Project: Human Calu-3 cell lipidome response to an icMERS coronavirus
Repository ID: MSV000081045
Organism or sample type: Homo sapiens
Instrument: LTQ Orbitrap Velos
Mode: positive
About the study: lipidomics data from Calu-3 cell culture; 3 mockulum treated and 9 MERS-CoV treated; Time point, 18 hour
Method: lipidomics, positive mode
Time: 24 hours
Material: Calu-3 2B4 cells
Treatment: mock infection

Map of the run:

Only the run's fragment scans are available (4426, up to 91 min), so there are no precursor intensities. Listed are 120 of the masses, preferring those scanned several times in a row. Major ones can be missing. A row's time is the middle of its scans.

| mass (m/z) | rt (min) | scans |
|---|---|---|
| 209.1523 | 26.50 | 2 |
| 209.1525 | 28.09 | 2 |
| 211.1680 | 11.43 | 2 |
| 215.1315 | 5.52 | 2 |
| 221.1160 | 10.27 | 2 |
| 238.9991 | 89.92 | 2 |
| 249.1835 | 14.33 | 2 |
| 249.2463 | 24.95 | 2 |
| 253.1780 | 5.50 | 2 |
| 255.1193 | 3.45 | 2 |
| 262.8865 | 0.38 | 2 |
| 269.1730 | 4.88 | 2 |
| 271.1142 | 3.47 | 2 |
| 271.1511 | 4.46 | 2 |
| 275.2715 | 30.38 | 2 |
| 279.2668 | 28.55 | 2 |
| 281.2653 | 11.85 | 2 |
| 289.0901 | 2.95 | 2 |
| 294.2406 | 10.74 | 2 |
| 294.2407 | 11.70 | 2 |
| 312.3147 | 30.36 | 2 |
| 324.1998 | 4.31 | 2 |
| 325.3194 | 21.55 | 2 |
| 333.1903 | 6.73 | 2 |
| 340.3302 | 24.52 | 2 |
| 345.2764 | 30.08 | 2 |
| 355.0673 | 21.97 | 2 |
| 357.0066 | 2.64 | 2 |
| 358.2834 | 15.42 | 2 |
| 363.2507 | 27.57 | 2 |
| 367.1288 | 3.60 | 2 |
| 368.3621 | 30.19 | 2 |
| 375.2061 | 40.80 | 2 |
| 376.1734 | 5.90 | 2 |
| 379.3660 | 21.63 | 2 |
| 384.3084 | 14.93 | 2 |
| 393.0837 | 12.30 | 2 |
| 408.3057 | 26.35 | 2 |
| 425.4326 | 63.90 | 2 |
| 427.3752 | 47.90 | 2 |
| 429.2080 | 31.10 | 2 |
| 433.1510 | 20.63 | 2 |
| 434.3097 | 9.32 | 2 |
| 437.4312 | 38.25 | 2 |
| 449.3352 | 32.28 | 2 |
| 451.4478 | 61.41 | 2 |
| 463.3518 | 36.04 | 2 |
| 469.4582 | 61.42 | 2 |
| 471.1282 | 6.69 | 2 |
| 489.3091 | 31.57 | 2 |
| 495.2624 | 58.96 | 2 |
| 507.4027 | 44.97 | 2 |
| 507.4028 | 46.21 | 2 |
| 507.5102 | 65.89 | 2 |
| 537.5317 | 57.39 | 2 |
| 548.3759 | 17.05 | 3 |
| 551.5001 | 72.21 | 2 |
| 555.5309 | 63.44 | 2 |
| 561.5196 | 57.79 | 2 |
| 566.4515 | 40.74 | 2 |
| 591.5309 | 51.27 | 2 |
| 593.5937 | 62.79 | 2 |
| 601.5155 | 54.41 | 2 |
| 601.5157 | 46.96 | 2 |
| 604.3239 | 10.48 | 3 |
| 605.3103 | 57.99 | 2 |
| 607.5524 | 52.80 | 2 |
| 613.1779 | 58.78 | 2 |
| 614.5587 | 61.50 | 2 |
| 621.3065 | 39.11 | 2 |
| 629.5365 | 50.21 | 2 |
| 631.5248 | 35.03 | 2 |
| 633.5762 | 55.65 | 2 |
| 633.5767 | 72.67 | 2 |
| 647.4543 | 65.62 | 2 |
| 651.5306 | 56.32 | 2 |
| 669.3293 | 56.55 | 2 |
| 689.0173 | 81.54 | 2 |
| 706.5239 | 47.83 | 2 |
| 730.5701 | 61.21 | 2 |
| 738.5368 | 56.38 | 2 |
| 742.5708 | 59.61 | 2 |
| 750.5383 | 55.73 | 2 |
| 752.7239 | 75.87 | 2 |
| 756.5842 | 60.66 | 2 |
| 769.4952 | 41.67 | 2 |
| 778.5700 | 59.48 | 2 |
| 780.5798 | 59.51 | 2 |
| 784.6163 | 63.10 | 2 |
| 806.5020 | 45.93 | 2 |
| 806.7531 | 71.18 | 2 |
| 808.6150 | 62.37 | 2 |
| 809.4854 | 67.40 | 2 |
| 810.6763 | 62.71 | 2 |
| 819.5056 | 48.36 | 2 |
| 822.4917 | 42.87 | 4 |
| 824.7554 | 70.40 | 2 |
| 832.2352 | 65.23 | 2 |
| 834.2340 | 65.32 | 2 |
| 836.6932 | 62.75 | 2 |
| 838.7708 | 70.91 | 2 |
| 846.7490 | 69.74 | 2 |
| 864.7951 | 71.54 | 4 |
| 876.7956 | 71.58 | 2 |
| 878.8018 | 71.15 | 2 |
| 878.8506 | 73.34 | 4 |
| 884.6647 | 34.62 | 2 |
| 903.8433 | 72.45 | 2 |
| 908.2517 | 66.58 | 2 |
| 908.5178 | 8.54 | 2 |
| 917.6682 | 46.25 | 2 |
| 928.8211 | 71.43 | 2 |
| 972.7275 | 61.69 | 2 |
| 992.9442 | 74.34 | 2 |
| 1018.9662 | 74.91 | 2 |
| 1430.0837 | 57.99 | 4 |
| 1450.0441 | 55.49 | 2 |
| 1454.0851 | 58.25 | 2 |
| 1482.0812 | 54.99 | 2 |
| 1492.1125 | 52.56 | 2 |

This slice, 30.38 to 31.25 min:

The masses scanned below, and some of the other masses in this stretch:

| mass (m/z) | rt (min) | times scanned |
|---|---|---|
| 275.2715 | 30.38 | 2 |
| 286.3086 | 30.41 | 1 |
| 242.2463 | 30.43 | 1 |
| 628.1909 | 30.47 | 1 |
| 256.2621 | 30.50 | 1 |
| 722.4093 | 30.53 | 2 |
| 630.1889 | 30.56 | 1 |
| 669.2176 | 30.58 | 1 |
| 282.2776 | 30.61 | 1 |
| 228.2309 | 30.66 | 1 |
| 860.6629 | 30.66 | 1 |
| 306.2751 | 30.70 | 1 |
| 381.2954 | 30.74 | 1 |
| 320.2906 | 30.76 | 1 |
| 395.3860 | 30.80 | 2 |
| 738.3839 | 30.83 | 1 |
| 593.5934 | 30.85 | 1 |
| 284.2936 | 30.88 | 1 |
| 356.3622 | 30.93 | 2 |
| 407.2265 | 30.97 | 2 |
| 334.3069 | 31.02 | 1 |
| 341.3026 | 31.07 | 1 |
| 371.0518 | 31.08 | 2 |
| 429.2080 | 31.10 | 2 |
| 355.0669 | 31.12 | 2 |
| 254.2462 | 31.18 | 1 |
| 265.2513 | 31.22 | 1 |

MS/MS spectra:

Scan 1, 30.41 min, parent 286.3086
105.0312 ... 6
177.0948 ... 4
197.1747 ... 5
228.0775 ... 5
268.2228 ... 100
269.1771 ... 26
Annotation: Tentative composition C18H40NO+.

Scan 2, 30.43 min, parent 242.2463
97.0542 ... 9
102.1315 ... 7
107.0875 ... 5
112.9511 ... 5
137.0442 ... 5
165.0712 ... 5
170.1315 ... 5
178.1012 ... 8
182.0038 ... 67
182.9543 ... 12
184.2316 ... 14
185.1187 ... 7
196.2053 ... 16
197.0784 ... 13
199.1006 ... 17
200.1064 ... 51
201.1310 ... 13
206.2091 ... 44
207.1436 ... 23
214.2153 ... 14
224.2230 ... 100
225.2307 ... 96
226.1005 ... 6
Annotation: Tentative composition C15H32NO+. Some main peaks are unassigned, so the spectrum may be mixed.

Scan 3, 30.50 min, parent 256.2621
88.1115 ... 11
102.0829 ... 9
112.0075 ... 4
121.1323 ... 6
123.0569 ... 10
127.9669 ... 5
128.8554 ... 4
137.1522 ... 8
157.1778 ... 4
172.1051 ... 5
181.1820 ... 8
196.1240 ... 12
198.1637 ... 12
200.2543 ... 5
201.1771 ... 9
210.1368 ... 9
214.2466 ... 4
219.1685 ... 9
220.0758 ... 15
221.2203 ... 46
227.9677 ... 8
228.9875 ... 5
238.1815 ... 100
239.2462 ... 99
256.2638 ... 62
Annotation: Tentative composition C16H34NO+. Some main peaks are unassigned, so the spectrum may be mixed.

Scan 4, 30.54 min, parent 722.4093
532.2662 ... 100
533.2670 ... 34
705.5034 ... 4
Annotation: Tentatively Antioxidant TH-1790, Cc1cc(C(C)(C)C)c(O)c(C)c1Cn1c(=O)n(Cc2c(C)cc(C(C)(C)C)c(O)c2C)c(=O)n(Cc2c(C)cc(C(C)(C)C)c(O)c2C)c1=O (C42H57N3O6, [M+Na]+). Class: Benzene and substituted derivatives. A better scan would help confirm this.
Chance of each structure for C42H57N3O6 [M+Na]+:
- 0.53 Antioxidant TH-1790, Cc1cc(C(C)(C)C)c(O)c(C)c1Cn1c(=O)n(Cc2c(C)cc(C(C)(C)C)c(O)c2C)c(=O)n(Cc2c(C)cc(C(C)(C)C)c(O)c2C)c1=O
- 0.03 CCc1cc(Cn2c(=O)n(Cc3cc(CC)c(O)c(C(C)(C)C)c3)c(=O)n(Cc3cc(CC)c(O)c(C(C)(C)C)c3)c2=O)cc(C(C)(C)C)c1O
- 0.03 CC(C)c1cc(Cn2c(=O)n(Cc3cc(C(C)C)c(O)c(C(C)C)c3)c(=O)n(Cc3cc(C(C)C)c(O)c(C(C)C)c3)c2=O)cc(C(C)C)c1O
- 0.41 other

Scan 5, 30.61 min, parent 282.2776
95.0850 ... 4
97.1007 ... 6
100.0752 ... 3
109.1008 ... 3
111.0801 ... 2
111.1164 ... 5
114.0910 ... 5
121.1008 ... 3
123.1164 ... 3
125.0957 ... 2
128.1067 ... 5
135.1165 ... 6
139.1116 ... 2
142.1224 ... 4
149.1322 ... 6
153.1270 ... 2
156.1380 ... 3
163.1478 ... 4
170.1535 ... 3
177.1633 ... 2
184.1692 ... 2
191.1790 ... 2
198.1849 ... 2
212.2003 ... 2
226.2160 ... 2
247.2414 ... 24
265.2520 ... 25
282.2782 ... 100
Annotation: Tentatively the lipid FA 18:1 amide (C18H35NO, [M+H]+).
Peak formulas, by exact mass:
- 282.2782 C18H36NO+ (precursor)
- 265.2520 C18H33O+
- 247.2414 C18H31+
- 226.2160 C14H28NO+
- 212.2003 C13H26NO+
- 198.1849 C12H24NO+
- 184.1692 C11H22NO+
- 170.1535 C10H20NO+
- 156.1380 C9H18NO+
- 153.1270 C10H17O+
- 149.1322 C11H17+
- 142.1224 C8H16NO+
- 139.1116 C9H15O+
- 135.1165 C10H15+
- 128.1067 C7H14NO+
- 125.0957 C8H13O+
- 123.1164 C9H15+
- 121.1008 C9H13+
- 114.0910 C6H12NO+
- 111.1164 C8H15+
- 111.0801 C7H11O+
- 109.1008 C8H13+
- 100.0752 C5H10NO+
- 97.1007 C7H13+
- 95.0850 C7H11+

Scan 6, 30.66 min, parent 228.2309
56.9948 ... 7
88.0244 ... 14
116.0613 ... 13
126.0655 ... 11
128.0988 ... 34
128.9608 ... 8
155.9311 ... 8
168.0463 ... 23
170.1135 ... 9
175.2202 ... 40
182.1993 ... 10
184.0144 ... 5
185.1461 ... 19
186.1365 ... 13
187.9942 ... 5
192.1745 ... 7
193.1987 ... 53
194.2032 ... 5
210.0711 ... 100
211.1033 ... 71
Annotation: Tentative composition C14H30NO+. A better scan would help confirm this. Some main peaks are unassigned, so the spectrum may be mixed.

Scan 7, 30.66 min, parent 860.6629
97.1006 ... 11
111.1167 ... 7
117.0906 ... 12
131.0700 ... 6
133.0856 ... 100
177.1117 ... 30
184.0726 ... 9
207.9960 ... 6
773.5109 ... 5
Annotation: Tentatively CCCCCCCCCCCCCCCCCCOCCOCCOCCOCCOCCOCCOCCOCCOCCOCCOCCOCCOCCO or a related isomer (C44H90O14, [M+NH4]+). Class: Organooxygen compounds.
Peak formulas, by exact mass:
- 177.1117 C8H17O4+
- 133.0856 C6H13O3+
- 131.0700 C6H11O3+
- 117.0906 C6H13O2+
- 111.1167 C8H15+
- 97.1006 C7H13+

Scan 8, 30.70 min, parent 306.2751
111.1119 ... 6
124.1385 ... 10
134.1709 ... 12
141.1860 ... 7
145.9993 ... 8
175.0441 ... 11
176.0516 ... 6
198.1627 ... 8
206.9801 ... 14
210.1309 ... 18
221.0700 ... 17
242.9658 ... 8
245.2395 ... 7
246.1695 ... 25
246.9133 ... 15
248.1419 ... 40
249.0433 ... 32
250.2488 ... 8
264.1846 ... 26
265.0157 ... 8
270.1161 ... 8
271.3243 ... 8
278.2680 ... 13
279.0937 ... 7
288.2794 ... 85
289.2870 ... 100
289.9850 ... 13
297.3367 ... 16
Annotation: Tentative composition C18H37NNaO+. Another ion of the same compound would help confirm this. Some main peaks are unassigned, so the spectrum may be mixed.

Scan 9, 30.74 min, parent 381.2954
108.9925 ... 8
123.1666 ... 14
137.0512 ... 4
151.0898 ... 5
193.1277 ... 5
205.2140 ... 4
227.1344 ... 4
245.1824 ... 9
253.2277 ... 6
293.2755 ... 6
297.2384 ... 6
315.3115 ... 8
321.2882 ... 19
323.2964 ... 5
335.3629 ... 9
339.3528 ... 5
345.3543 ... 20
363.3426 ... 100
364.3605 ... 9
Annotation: Tentative composition C21H42NaO4+. Another ion of the same compound would help confirm this. Some main peaks are unassigned, so the spectrum may be mixed.

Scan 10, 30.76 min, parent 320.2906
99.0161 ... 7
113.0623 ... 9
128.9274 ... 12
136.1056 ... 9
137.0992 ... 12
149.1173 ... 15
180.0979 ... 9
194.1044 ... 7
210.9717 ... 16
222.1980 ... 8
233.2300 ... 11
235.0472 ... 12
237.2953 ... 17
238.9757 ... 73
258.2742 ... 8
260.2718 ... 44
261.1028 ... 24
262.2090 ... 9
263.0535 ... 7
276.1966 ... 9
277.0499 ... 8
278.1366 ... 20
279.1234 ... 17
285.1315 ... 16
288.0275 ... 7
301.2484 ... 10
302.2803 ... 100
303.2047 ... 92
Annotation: The ion is C19H39NNaO+. Another ion of the same compound would help confirm this. Some main peaks are unassigned, so the spectrum may be mixed.

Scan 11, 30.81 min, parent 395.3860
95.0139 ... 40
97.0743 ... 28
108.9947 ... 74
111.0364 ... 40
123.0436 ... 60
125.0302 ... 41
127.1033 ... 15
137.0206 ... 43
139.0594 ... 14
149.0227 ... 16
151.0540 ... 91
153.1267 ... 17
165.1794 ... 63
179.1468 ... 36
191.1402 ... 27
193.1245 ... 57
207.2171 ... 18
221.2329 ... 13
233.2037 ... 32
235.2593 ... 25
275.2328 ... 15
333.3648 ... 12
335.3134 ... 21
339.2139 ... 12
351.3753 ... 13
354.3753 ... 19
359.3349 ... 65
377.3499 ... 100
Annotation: The ion is C26H51O2+. A better scan would help confirm this. Some main peaks are unassigned, so the spectrum may be mixed.

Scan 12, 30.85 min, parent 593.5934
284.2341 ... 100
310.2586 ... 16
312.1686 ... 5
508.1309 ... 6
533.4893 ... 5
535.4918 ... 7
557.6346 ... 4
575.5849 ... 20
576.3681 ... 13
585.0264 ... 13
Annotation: Tentative composition C38H77N2O2+. A better scan would help confirm this. Some main peaks are unassigned, so the spectrum may be mixed.

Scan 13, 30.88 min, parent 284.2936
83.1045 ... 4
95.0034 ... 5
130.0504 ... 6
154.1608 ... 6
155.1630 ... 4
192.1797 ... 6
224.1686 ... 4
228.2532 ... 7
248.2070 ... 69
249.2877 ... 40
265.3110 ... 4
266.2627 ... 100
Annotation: Tentative composition C18H38NO+. A better scan would help confirm this.

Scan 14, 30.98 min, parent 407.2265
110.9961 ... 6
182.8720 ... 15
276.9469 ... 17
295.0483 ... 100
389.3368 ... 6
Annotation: The ion is C20H39O4S2+. A better scan would help confirm this. Some main peaks are unassigned, so the spectrum may be mixed.

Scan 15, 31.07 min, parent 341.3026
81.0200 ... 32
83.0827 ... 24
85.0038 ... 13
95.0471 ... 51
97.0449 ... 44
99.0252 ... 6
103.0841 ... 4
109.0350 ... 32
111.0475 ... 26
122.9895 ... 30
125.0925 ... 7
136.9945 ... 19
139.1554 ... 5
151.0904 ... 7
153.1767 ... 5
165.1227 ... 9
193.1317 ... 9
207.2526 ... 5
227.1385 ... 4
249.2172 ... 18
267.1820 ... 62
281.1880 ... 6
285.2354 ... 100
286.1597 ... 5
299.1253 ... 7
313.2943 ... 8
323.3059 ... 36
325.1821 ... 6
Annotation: The ion is C21H41O3+. A better scan would help confirm this. Some main peaks are unassigned, so the spectrum may be mixed.

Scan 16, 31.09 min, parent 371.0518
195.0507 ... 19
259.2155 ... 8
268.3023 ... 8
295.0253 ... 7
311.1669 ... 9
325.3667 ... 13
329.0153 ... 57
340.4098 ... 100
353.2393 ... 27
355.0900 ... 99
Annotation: Reads as metal adduct ion. A better scan would help confirm this.

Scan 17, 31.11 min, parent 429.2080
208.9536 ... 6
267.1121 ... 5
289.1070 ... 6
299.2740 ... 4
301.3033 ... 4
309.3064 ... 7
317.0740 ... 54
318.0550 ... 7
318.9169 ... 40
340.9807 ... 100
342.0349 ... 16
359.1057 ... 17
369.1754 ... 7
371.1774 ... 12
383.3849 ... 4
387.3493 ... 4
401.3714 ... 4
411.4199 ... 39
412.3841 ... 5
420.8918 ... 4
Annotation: The ion is C20H38NaO4S2+. Another ion of the same compound would help confirm this. Some main peaks are unassigned, so the spectrum may be mixed.

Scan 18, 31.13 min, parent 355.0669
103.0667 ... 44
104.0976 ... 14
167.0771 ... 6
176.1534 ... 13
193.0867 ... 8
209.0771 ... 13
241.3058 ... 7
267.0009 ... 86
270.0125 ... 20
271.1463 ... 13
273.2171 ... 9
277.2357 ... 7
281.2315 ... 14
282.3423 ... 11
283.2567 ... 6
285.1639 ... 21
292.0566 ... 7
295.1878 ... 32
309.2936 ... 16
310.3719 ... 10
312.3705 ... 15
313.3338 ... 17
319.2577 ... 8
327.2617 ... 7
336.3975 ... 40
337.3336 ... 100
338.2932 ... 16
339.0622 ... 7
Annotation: Reads as siloxane background ion. A better scan would help confirm this.

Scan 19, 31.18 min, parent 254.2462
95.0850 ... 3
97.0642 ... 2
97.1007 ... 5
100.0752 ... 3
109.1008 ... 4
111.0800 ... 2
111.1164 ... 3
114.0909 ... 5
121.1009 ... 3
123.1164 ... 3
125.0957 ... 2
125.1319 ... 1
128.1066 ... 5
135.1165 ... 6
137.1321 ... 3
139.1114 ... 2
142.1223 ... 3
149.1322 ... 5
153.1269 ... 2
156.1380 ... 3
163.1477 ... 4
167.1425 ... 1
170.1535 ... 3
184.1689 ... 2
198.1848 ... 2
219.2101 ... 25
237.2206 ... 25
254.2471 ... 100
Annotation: Tentatively the lipid FA 16:1 amide (C16H31NO, [M+H]+).
Peak formulas, by exact mass:
- 254.2471 C16H32NO+ (precursor)
- 237.2206 C16H29O+
- 219.2101 C16H27+
- 198.1848 C12H24NO+
- 184.1689 C11H22NO+
- 170.1535 C10H20NO+
- 167.1425 C11H19O+
- 156.1380 C9H18NO+
- 153.1269 C10H17O+
- 142.1223 C8H16NO+
- 139.1114 C9H15O+
- 137.1321 C10H17+
- 135.1165 C10H15+
- 128.1066 C7H14NO+
- 125.1319 C9H17+
- 125.0957 C8H13O+
- 123.1164 C9H15+
- 121.1009 C9H13+
- 114.0909 C6H12NO+
- 111.1164 C8H15+
- 111.0800 C7H11O+
- 109.1008 C8H13+
- 100.0752 C5H10NO+
- 97.1007 C7H13+
- 97.0642 C6H9O+
- 95.0850 C7H11+

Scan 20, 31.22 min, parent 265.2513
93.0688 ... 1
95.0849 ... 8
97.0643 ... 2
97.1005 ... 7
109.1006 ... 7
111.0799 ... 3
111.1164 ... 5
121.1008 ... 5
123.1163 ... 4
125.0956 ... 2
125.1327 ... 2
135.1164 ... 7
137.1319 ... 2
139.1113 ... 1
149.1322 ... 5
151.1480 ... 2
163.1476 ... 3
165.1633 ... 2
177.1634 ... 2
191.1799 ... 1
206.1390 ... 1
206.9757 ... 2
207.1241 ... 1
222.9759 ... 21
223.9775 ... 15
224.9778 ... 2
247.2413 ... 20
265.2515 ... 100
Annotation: The ion is C18H33O+. Class: Fatty Acyls.
Peak formulas, by exact mass:
- 265.2515 C18H33O+ (precursor)
- 247.2413 C18H31+
- 191.1799 C14H23+
- 177.1634 C13H21+
- 165.1633 C12H21+
- 163.1476 C12H19+
- 151.1480 C11H19+
- 149.1322 C11H17+
- 139.1113 C9H15O+
- 137.1319 C10H17+
- 135.1164 C10H15+
- 125.1327 C9H17+
- 125.0956 C8H13O+
- 123.1163 C9H15+
- 121.1008 C9H13+
- 111.1164 C8H15+
- 111.0799 C7H11O+
- 109.1006 C8H13+
- 97.1005 C7H13+
- 97.0643 C6H9O+
- 95.0849 C7H11+
- 93.0688 C7H9+

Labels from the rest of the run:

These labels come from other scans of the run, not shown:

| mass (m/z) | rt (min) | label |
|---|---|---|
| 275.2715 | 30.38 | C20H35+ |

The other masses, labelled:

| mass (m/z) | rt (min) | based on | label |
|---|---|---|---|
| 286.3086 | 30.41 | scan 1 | tentatively C18H40NO+ |
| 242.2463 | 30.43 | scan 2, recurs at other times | tentatively C15H32NO+ (the spectrum may be mixed) (perhaps background, or a peak's tail) |
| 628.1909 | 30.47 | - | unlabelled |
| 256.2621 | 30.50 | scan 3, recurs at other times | tentatively C16H34NO+ (the spectrum may be mixed) (perhaps background, or a peak's tail) |
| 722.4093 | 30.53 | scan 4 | tentatively Antioxidant TH-1790, C42H57N3O6 [M+Na]+, usually a lab contaminant |
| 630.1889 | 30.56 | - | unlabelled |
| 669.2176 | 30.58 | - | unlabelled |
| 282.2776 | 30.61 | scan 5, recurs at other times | tentatively FA 18:1 amide, C18H35NO [M+H]+, usually a lab contaminant (perhaps background, or a peak's tail) |
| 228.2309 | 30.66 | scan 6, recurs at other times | tentatively C14H30NO+ (the spectrum may be mixed) (perhaps background, or a peak's tail) |
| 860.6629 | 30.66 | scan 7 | tentatively CCCCCCCCCCCCCCCCCCOCCOCCOCCOCCOCCOCCOCCOCCOCCOCCOCCOCCOCCO or an isomer, C44H90O14 [M+NH4]+, usually a lab contaminant |
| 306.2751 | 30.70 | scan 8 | tentatively C18H37NNaO+ (the spectrum may be mixed) |
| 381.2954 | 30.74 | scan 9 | tentatively C21H42NaO4+ (the spectrum may be mixed) |
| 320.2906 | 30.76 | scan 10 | probably C19H39NNaO+ (the spectrum may be mixed) |
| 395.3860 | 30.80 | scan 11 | probably C26H51O2+ (the spectrum may be mixed) |
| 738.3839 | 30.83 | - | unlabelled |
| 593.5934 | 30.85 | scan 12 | tentatively C38H77N2O2+ (the spectrum may be mixed) |
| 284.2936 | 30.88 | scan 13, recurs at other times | tentatively C18H38NO+ (perhaps background, or a peak's tail) |
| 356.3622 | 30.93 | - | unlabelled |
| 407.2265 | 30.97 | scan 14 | probably C20H39O4S2+ (the spectrum may be mixed) |
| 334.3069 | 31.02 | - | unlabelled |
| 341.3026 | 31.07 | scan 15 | probably C21H41O3+ (the spectrum may be mixed) |
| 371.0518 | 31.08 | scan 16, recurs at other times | probably a metal adduct ion (perhaps background, or a peak's tail) |
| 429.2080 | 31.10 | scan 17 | probably C20H38NaO4S2+ (the spectrum may be mixed) |
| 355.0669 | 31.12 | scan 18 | probably a siloxane background ion |
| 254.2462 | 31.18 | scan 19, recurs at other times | tentatively FA 16:1 amide, C16H31NO [M+H]+, usually a lab contaminant (perhaps background, or a peak's tail) |
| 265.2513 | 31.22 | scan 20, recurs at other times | C18H33O+ (perhaps background, or a peak's tail) |